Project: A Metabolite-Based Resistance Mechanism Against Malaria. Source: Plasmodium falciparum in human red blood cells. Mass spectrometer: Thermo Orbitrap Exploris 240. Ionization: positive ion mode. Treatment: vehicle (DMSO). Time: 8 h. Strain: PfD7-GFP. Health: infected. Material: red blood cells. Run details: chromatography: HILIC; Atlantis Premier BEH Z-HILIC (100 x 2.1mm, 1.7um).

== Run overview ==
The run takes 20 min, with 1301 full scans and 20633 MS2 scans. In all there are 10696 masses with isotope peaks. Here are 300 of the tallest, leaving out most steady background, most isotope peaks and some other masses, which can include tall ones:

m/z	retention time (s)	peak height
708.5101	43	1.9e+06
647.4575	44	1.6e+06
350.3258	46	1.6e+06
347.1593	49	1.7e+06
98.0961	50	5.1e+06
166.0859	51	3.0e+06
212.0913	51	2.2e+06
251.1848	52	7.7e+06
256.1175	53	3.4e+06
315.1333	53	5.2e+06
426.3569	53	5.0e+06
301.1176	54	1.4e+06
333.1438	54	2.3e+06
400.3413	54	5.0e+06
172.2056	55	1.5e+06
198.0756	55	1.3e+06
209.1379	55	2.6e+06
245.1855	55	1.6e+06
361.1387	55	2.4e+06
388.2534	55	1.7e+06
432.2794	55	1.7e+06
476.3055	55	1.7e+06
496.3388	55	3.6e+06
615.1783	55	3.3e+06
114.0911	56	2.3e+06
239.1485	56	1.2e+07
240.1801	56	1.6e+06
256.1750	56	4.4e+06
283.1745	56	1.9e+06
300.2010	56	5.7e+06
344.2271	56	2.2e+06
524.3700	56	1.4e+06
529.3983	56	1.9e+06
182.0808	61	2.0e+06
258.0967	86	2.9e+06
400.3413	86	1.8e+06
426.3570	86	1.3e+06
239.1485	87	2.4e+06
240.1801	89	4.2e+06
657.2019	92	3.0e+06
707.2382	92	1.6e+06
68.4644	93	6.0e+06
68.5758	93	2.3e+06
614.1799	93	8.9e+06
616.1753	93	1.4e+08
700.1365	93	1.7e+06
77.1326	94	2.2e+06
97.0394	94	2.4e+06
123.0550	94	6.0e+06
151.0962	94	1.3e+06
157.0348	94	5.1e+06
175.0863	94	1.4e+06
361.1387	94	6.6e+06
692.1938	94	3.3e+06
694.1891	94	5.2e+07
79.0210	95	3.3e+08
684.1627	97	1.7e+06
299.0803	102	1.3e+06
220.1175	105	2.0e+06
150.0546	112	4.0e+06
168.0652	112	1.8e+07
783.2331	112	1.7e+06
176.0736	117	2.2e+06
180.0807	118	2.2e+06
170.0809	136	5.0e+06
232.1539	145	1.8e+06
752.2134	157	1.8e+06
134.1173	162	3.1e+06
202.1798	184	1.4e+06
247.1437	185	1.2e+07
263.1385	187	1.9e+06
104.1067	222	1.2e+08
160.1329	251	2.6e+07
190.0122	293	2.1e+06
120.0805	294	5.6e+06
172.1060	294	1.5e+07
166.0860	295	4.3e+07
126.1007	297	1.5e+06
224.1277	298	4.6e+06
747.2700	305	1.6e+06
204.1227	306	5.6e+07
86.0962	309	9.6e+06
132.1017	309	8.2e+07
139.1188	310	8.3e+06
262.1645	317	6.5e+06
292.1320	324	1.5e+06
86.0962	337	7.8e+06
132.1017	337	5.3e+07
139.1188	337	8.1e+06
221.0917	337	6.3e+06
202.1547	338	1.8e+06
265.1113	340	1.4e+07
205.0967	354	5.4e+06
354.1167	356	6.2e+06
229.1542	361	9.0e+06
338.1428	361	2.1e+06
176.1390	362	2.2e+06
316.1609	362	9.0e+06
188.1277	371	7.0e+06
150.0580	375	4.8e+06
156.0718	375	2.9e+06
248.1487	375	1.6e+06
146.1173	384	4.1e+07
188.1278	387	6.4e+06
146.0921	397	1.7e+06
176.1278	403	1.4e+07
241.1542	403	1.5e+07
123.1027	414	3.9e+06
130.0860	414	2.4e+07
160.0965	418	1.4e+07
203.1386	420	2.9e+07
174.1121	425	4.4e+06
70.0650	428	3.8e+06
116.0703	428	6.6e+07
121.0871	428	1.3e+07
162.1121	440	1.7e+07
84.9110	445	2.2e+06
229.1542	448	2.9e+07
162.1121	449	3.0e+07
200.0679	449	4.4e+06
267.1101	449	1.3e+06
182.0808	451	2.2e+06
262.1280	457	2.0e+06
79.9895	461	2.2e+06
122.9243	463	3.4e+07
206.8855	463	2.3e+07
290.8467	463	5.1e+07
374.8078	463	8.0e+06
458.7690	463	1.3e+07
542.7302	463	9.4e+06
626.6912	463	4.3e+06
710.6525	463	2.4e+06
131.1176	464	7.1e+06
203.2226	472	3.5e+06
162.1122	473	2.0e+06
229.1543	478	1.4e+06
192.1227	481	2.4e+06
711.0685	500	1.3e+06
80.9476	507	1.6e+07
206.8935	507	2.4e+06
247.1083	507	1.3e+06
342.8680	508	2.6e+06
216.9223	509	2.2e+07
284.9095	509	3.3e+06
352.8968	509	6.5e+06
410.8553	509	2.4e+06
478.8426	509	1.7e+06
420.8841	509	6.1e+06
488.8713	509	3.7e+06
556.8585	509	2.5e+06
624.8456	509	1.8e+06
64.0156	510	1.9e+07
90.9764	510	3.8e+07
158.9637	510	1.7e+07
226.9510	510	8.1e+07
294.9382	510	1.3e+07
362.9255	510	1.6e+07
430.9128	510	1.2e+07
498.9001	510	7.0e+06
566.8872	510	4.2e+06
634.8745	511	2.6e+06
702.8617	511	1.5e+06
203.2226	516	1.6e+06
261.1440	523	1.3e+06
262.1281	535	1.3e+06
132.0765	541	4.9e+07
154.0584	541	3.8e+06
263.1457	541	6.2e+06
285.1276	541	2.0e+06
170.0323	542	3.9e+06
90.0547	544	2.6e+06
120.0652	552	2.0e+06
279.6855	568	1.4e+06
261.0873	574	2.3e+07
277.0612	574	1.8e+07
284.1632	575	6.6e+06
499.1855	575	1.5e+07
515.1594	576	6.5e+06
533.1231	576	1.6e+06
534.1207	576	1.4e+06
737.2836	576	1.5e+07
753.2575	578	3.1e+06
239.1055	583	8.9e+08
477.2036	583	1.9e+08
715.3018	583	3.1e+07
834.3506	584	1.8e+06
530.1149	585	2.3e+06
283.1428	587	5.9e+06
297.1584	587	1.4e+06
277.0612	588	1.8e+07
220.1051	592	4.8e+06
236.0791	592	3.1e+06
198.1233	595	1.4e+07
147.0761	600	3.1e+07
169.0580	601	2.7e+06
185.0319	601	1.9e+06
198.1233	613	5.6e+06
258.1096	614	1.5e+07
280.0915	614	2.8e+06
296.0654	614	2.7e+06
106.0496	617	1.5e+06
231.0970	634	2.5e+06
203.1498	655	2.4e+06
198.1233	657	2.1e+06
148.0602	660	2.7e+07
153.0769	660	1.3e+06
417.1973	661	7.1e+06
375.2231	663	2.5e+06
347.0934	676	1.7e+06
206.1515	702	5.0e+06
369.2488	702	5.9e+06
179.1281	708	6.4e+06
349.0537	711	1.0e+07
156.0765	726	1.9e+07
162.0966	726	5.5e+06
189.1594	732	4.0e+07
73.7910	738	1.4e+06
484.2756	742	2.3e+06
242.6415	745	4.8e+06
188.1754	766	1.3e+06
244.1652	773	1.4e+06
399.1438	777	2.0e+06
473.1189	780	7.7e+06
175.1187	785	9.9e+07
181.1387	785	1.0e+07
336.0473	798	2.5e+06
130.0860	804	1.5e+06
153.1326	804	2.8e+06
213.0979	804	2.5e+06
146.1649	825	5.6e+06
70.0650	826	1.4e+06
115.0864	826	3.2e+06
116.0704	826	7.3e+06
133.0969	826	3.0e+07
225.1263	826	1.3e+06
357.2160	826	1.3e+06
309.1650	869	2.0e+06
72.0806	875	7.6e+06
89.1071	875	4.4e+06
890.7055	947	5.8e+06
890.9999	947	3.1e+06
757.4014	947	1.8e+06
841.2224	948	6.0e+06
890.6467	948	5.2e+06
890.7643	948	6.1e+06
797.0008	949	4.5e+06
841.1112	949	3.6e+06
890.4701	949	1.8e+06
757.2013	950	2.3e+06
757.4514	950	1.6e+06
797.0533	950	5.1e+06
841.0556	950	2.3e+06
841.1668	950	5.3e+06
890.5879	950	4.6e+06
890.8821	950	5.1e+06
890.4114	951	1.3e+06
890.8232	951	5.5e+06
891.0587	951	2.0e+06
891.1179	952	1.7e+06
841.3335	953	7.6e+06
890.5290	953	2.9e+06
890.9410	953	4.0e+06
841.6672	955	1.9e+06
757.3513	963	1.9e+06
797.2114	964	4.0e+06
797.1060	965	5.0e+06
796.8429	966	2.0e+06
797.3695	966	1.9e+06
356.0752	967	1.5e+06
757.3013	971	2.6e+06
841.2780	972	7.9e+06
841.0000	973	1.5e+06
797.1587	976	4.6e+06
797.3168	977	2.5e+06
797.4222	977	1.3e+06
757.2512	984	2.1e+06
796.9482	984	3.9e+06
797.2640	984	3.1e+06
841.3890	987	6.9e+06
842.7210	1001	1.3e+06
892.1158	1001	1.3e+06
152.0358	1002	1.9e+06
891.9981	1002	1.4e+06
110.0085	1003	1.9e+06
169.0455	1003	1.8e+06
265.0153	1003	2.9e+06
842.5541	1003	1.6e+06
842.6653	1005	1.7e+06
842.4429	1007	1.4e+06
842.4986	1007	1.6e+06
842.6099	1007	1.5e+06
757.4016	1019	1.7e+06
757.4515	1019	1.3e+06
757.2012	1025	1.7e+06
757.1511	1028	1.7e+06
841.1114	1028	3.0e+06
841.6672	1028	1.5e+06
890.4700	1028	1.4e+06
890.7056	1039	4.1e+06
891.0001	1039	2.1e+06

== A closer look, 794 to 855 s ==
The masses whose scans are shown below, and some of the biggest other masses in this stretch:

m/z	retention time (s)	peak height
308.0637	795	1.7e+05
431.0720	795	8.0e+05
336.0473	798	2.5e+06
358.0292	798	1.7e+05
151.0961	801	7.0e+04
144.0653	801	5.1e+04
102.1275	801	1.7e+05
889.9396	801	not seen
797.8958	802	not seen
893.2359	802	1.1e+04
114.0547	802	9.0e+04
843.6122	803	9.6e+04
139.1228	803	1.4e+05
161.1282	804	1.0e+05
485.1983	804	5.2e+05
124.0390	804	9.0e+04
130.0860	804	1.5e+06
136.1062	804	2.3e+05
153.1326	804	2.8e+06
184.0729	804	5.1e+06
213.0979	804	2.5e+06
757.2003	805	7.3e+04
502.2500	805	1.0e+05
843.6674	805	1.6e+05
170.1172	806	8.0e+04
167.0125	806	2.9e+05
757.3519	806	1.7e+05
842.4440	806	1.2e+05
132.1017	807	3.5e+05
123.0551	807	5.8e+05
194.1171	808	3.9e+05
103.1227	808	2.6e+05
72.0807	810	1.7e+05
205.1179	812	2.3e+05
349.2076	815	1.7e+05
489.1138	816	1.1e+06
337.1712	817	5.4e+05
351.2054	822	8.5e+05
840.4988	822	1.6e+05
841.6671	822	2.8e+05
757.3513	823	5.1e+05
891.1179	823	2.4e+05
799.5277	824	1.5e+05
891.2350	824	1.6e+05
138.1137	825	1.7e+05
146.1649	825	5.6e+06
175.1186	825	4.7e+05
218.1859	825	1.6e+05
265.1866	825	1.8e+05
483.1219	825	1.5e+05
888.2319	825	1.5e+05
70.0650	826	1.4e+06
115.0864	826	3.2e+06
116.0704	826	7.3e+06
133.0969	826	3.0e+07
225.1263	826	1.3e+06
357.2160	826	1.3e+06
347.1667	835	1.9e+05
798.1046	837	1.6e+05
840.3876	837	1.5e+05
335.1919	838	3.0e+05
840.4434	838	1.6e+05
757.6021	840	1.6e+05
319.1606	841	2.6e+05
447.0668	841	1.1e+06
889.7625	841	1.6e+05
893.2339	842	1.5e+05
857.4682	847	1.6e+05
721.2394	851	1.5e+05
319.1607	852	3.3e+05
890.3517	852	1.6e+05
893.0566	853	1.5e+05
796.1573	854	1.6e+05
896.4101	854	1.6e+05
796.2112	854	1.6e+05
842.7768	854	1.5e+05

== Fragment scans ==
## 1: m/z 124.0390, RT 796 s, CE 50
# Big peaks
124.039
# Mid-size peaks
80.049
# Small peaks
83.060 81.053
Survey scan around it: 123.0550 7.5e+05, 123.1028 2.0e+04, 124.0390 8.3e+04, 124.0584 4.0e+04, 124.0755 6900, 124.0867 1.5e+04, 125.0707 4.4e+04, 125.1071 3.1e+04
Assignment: Ion C6H6NO2+, likely [M+H]+ of C6H5NO2; structure open.

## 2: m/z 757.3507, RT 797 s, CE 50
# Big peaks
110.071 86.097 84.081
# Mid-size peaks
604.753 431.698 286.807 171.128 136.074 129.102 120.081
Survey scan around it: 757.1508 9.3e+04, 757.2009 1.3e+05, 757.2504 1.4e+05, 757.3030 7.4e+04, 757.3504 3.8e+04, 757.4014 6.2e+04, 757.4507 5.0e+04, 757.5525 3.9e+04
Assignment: Low-mass fragments fit 129.102 C6H13N2O+, 120.081 C8H10N+, 110.071 C5H8N3+, 86.097 C5H12N+, 84.081 C5H10N+. Possible markers: 120.081 (phenylalanine immonium), 110.071 (histidine immonium), 86.097 (leucine or isoleucine immonium). No confident formula. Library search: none. The spectrum may be mixed.

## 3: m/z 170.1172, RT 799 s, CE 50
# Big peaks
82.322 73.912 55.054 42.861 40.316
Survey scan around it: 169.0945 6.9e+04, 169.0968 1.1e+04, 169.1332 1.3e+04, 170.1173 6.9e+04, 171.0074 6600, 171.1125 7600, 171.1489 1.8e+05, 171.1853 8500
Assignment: The ion is C9H16NO2+. A better scan would help confirm this. Much of the strong signal is not assigned to this ion.

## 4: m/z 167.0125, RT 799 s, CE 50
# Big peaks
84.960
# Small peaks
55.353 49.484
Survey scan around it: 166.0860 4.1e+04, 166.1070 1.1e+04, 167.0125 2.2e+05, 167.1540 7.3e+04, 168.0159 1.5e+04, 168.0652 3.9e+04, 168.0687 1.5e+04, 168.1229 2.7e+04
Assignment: Likely inorganic or metal-containing ion. A better scan would help confirm this. Estimated probability 0.78.

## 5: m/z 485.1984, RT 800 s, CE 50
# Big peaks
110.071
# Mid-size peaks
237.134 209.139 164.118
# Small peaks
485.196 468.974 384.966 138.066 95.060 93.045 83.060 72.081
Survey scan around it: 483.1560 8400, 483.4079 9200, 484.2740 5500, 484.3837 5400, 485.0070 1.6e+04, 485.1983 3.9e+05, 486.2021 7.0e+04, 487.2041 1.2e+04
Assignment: Ion C19H29N6O9+, likely [M+H]+ of C19H28N6O9; structure open. Estimated probability 0.97. Likely class: Polypeptides.
Assigned peaks: m/z 72.081 C4H10N+ | m/z 83.060 C4H7N2+ | m/z 93.045 C5H5N2+ | m/z 95.060 C5H7N2+ | m/z 110.071 C5H8N3+ | m/z 138.066 C6H8N3O+ | m/z 164.118 C9H14N3+ | m/z 209.139 C10H17N4O+ | m/z 237.134 C11H17N4O2+ | m/z 485.196 C19H29N6O9+ precursor
Structure candidates for C19H28N6O9 [M+H]+, most likely first: CC(C)C(NC(=O)C(N)Cc1cnc[nH]1)C(=O)NC(CC(=O)O)C(=O)NC(CC(=O)O)C(=O)O (in silico): 0.14 | something else: 0.86

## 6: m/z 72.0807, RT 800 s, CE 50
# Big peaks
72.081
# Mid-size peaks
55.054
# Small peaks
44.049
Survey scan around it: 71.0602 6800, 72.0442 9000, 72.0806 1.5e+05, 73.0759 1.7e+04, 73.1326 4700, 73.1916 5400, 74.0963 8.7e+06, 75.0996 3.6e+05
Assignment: Ion C4H10N+, likely [M+H]+ of C4H9N; structure open. Estimated probability 0.88.
Assigned peaks: m/z 44.049 C2H6N+ | m/z 55.054 C4H7+ | m/z 72.081 C4H10N+ precursor
Structure candidates, most likely first: Pyrrolidine, C1CCNC1 as [M+H]+: 0.22 | 1-aminobutan-2-ol, CCC(O)CN as [M+H-H2O]+: 0.03 | something else: 0.75

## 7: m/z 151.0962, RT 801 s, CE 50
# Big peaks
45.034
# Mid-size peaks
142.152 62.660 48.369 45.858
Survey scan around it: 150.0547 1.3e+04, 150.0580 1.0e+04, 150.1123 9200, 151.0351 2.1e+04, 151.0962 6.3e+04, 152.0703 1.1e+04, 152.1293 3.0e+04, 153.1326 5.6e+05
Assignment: Likely Triethylene glycol, OCCOCCOCCO (C6H14O4, [M+H]+). Estimated probability 0.72. Likely class: Organooxygen compounds. A better scan would help confirm this.
Assigned peaks: m/z 45.034 C2H5O+
Structure candidates for C6H14O4 [M+H]+, most likely first: Triethylene glycol, OCCOCCOCCO: 0.72 | something else: 0.28

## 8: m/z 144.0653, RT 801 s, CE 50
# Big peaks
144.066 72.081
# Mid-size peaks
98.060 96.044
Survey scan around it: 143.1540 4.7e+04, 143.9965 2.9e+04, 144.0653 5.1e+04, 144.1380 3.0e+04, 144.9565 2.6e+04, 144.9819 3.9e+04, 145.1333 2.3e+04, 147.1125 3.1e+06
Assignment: Ion C6H10NO3+, likely [M+H]+ of C6H9NO3; structure open. Estimated probability 0.85. Likely class: Carboxylic acids and derivatives. The spectrum may be mixed.
Assigned peaks: m/z 72.081 C4H10N+ | m/z 96.044 C5H6NO+ | m/z 98.060 C5H8NO+ | m/z 144.066 C6H10NO3+ precursor
Structure candidates for C6H9NO3 [M+H]+, most likely first: Trimethadione, CN1C(=O)OC(C)(C)C1=O: 0.32 | something else: 0.68

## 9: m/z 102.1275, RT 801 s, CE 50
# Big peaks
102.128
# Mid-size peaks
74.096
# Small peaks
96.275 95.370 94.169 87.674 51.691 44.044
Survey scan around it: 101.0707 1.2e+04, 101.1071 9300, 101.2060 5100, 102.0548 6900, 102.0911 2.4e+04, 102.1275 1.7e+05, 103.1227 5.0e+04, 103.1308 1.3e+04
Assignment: The ion is C6H16N+. A better scan would help confirm this.

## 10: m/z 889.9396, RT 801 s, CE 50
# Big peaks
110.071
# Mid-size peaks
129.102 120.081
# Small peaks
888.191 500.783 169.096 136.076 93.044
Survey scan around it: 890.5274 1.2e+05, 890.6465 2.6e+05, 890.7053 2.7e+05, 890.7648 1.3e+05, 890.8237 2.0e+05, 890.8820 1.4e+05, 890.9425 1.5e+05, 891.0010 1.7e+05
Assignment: Low-mass fragments fit 136.076 C8H10NO+, 129.102 C6H13N2O+, 120.081 C8H10N+, 110.071 C5H8N3+, 93.044 C5H5N2+. Possible markers: 120.081 (phenylalanine immonium), 110.071 (histidine immonium). No confident formula. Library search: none.

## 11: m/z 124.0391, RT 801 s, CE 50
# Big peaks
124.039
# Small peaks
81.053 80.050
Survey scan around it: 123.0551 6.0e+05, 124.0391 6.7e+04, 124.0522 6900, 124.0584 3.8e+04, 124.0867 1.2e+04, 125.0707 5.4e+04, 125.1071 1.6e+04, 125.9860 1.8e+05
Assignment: Ion C6H6NO2+, likely [M+H]+ of C6H5NO2; structure open. A better scan would help confirm this. Estimated probability 0.78. The spectrum may be mixed.
Assigned peaks: m/z 80.050 C5H6N+ | m/z 124.039 C6H6NO2+ precursor
Structure candidates, most likely first: nicotinic acid, O=C(O)c1cccnc1 as [M+H]+: 0.43 | Isonicotinic acid, O=C(O)c1ccncc1 as [M+H]+: 0.09 | pyridin-1-ium-1-carboxylic acid, O=C(O)[n+]1ccccc1 as [M]+: 0.05 | something else: 0.43

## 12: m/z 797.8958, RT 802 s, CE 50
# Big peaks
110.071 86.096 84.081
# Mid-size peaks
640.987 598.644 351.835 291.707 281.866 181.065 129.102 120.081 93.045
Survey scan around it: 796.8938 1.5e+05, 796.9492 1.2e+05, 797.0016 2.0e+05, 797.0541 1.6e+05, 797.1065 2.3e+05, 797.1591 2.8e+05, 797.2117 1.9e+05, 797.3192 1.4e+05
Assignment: Low-mass fragments fit 129.102 C6H13N2O+, 120.081 C8H10N+, 110.071 C5H8N3+, 86.096 C5H12N+, 84.081 C5H10N+. Possible markers: 120.081 (phenylalanine immonium), 110.071 (histidine immonium), 86.096 (leucine or isoleucine immonium). No confident formula. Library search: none.

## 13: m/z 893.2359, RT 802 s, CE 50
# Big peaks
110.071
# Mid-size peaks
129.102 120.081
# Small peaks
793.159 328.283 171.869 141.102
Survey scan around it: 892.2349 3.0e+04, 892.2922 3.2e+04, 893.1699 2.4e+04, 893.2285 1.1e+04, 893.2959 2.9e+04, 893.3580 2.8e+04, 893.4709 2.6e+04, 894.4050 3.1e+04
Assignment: Low-mass fragments fit 141.102 C7H13N2O+, 129.102 C6H13N2O+, 120.081 C8H10N+, 110.071 C5H8N3+. Possible markers: 120.081 (phenylalanine immonium), 110.071 (histidine immonium). No confident formula. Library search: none. The spectrum may be mixed.

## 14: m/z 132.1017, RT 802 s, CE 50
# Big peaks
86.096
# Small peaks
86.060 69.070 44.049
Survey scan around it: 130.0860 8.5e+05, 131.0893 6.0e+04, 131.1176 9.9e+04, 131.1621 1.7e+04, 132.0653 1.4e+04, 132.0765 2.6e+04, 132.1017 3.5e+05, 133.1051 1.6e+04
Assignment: [M+H]+ of C6H13NO2; probably Leucine, CC(C)CC(N)C(=O)O or a near isomer. Estimated probability 0.83. Likely class: Carboxylic acids and derivatives.
Assigned peaks: m/z 44.049 C2H6N+ | m/z 69.070 C5H9+ | m/z 86.060 C4H8NO+ | m/z 86.096 C5H12N+

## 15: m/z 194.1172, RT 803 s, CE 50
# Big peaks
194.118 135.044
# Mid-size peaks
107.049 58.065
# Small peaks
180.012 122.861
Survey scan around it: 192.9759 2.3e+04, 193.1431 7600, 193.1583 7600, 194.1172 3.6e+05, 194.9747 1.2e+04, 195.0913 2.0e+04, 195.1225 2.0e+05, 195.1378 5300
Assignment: Losses from the precursor: C3H9N to 135.044. Low-mass fragments fit 107.049 C7H7O+, 58.065 C3H8N+. No confident formula. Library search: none.

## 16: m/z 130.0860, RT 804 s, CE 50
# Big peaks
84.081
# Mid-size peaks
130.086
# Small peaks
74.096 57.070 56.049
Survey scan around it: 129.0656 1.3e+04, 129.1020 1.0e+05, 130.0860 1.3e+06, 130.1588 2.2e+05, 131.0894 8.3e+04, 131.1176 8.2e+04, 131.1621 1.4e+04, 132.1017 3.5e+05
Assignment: Ion C6H12NO2+, likely [M+H]+ of C6H11NO2; structure open. Estimated probability 0.83.
Assigned peaks: m/z 84.081 C5H10N+ | m/z 130.086 C6H12NO2+ precursor
Structure candidates for C6H11NO2 [M+H]+, most likely first: Pipecolic acid, O=C(O)C1CCCCN1: 0.34 | something else: 0.66

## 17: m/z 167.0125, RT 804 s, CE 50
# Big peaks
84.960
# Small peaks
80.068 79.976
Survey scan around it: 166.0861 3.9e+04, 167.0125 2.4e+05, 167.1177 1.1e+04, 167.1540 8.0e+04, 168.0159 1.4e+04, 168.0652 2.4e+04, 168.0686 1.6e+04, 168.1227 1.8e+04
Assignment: Likely inorganic or metal-containing ion. A better scan would help confirm this. Estimated probability 0.78.

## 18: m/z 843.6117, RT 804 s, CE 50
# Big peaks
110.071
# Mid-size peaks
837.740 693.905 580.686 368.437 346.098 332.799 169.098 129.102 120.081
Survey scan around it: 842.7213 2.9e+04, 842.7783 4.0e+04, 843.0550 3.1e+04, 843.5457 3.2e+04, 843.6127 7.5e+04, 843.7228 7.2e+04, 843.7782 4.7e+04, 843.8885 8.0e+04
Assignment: Low-mass fragments fit 129.102 C6H13N2O+, 120.081 C8H10N+, 110.071 C5H8N3+. Possible markers: 120.081 (phenylalanine immonium), 110.071 (histidine immonium). No confident formula. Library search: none. The spectrum may be mixed.

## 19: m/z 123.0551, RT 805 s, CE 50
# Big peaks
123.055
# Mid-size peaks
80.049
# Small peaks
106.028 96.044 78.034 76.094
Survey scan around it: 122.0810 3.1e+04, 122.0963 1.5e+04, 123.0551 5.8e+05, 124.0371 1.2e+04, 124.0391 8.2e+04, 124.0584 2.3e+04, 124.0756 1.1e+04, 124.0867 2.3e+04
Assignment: Likely Nicotinamide, NC(=O)c1cccnc1 (C6H6N2O, [M+H]+). Estimated probability 0.71. Likely class: Pyridines and derivatives.
Assigned peaks: m/z 78.034 C5H4N+ | m/z 80.049 C5H6N+ | m/z 96.044 C5H6NO+ | m/z 106.028 C6H4NO+ | m/z 123.055 C6H7N2O+ precursor
Structure candidates for C6H6N2O [M+H]+, most likely first: Nicotinamide, NC(=O)c1cccnc1: 0.71 | something else: 0.29

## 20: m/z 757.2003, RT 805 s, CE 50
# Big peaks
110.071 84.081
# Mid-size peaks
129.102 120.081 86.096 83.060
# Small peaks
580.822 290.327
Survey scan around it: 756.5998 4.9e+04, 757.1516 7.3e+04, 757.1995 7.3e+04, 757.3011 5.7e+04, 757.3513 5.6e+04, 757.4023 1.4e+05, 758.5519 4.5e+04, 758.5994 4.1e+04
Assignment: Low-mass fragments fit 129.102 C6H13N2O+, 120.081 C8H10N+, 110.071 C5H8N3+, 86.096 C5H12N+, 84.081 C5H10N+, 83.060 C4H7N2+. Possible markers: 120.081 (phenylalanine immonium), 110.071 (histidine immonium), 86.096 (leucine or isoleucine immonium). No confident formula. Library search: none. The spectrum may be mixed.

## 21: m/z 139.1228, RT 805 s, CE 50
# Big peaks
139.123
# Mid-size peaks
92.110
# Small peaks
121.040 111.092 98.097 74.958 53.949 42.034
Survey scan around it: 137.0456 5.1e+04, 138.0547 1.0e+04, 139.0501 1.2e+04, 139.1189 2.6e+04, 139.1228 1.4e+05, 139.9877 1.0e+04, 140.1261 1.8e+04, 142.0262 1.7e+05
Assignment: The ion is C8H15N2+.

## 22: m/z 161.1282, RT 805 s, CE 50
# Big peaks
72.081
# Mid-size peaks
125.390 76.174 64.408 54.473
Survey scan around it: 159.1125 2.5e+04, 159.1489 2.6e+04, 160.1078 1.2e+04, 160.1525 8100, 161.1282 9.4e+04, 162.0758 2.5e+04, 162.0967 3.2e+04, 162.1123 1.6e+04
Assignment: The ion is C7H17N2O2+. A better scan would help confirm this. Estimated probability 0.98.
Assigned peaks: m/z 72.081 C4H10N+

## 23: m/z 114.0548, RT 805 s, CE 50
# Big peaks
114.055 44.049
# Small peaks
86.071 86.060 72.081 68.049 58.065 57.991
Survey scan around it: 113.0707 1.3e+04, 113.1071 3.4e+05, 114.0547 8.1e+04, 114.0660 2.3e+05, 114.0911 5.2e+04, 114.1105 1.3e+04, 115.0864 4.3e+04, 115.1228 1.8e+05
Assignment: Ion C5H8NO2+, likely [M+H]+ of C5H7NO2; structure open. Estimated probability 0.84. Likely class: Carboxylic acids and derivatives. The spectrum may be mixed.
Assigned peaks: m/z 44.049 C2H6N+ | m/z 58.065 C3H8N+ | m/z 68.049 C4H6N+ | m/z 86.060 C4H8NO+ | m/z 114.055 C5H8NO2+ precursor
Structure candidates for C5H7NO2 [M+H]+, most likely first: Propargylglycine, C#CCC(N)C(=O)O: 0.12 | 2,5-Dihydro-1H-pyrrole-2-carboxylic acid, O=C(O)C1C=CCN1: 0.12 | Acetic acid, 2-(prop-2-ynylamino)-, C#CCNCC(=O)O: 0.08 | something else: 0.68

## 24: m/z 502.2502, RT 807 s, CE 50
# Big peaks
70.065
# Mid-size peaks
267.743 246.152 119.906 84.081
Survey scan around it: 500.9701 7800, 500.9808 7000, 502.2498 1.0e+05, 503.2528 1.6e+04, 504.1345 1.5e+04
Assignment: Low-mass fragments fit 84.081 C5H10N+, 70.065 C4H8N+. Possible markers: 84.081 (lysine or pipecolate immonium), 70.065 (proline immonium). No confident formula. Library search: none.

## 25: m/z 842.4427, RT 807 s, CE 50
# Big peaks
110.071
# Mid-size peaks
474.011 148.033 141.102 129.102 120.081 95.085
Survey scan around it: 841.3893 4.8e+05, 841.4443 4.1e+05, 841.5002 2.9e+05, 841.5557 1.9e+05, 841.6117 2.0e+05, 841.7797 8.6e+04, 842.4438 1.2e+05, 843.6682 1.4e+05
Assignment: Low-mass fragments fit 141.102 C7H13N2O+, 129.102 C6H13N2O+, 120.081 C8H10N+, 110.071 C5H8N3+, 95.085 C7H11+. Possible markers: 120.081 (phenylalanine immonium), 110.071 (histidine immonium). No confident formula. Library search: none. The spectrum may be mixed.

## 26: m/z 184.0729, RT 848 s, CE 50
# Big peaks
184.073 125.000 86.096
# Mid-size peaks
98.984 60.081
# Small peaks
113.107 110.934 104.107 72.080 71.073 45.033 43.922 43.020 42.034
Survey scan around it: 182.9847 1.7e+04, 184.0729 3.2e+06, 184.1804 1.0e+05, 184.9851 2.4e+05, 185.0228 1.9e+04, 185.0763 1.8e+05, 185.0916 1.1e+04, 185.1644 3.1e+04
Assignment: The ion is C5H15NO4P+. Estimated probability 1.00.
Assigned peaks: m/z 45.033 C2H5O+ | m/z 60.081 C3H10N+ | m/z 86.096 C5H12N+ | m/z 98.984 H4O4P+ | m/z 104.107 C5H14NO+ | m/z 125.000 C2H6O4P+ | m/z 184.073 C5H15NO4P+ precursor

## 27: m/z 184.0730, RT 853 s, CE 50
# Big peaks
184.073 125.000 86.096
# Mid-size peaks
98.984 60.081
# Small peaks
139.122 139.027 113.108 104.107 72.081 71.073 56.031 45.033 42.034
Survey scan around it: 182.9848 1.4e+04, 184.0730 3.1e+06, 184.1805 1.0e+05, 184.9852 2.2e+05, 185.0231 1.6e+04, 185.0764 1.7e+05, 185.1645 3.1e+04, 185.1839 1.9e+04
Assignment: The ion is C5H15NO4P+. Estimated probability 1.00.
Assigned peaks: m/z 45.033 C2H5O+ | m/z 60.081 C3H10N+ | m/z 86.096 C5H12N+ | m/z 98.984 H4O4P+ | m/z 104.107 C5H14NO+ | m/z 125.000 C2H6O4P+ | m/z 184.073 C5H15NO4P+ precursor

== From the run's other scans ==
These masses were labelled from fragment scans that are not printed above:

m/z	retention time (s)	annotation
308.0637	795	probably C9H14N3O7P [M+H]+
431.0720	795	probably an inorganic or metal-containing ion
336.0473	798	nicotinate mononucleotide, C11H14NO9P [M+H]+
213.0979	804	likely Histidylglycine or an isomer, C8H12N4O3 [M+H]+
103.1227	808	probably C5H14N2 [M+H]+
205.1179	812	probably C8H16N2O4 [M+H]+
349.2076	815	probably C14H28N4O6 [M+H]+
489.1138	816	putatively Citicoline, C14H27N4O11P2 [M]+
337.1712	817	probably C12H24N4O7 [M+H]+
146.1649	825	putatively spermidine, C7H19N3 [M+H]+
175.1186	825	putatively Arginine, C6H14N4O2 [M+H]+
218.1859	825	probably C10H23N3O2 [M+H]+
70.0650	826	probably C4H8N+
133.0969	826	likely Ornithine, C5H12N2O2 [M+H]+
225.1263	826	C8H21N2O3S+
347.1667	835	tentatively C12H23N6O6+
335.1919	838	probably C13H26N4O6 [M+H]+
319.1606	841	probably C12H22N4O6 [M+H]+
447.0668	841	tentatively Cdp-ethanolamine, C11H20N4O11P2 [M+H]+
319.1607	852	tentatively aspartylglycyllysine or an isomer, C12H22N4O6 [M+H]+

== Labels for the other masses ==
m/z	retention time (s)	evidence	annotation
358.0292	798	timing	probably [M+Na]+ of the molecule that gives 336.0473 (nicotinate mononucleotide)
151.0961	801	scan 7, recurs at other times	likely Triethylene glycol, C6H14O4 [M+H]+, usually a lab contaminant (perhaps background, or a peak's tail)
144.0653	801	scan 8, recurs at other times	probably C6H9NO3 [M+H]+ (the spectrum may be mixed) (perhaps background, or a peak's tail)
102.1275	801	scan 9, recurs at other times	probably C6H16N+ (perhaps background, or a peak's tail)
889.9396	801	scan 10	not assigned
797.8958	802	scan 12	not assigned
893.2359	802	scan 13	not assigned
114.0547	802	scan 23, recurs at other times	probably C5H7NO2 [M+H]+ (the spectrum may be mixed) (perhaps background, or a peak's tail)
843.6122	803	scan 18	not assigned
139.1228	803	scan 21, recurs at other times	probably C8H15N2+ (perhaps background, or a peak's tail)
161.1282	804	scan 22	probably C7H17N2O2+
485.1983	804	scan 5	probably C19H28N6O9 [M+H]+
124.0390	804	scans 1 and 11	probably C6H5NO2 [M+H]+
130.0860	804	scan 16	probably C6H11NO2 [M+H]+
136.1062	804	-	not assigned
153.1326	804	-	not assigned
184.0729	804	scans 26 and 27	C5H15NO4P+
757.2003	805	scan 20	not assigned
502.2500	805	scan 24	not assigned
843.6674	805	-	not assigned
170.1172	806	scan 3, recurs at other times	probably C9H16NO2+ (the spectrum may be mixed) (perhaps background, or a peak's tail)
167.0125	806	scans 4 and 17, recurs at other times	probably an inorganic or metal-containing ion (perhaps background, or a peak's tail)
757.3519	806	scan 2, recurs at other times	not assigned (perhaps background, or a peak's tail)
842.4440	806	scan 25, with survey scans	probably an isotope peak of 842.1103
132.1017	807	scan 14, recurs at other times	likely Leucine or an isomer, C6H13NO2 [M+H]+ (perhaps background, or a peak's tail)
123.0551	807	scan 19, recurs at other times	likely Nicotinamide, C6H6N2O [M+H]+ (perhaps background, or a peak's tail)
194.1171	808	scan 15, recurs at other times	not assigned (perhaps background, or a peak's tail)
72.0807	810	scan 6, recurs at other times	probably C4H9N [M+H]+ (perhaps background, or a peak's tail)
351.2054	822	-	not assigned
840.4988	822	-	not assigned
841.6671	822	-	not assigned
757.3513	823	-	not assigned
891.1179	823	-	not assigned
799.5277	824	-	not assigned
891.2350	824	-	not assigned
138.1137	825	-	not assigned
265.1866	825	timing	probably [2M+H]+ of the molecule that gives 133.0969 (likely Ornithine)
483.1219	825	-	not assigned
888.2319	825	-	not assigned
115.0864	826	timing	probably [M+H-H2O]+ of the molecule that gives 133.0969 (likely Ornithine)
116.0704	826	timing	probably [M+H-NH3]+ of the molecule that gives 133.0969 (likely Ornithine)
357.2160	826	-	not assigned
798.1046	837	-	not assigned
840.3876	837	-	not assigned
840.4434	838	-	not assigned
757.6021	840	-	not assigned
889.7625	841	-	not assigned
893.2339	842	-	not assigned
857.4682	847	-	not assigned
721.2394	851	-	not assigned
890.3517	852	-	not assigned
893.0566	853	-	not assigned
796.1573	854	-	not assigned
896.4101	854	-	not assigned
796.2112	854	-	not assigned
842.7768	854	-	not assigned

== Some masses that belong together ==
- At 798 s, 2 masses probably come from one molecule, nicotinate mononucleotide (C11H14NO9P): 336.0473 [M+H]+ and 358.0292 [M+Na]+.
- At 826 s, 4 masses probably come from one molecule, likely Ornithine (C5H12N2O2): 133.0969 [M+H]+, 115.0864 [M+H-H2O]+, 265.1866 [2M+H]+ and 116.0704 [M+H-NH3]+.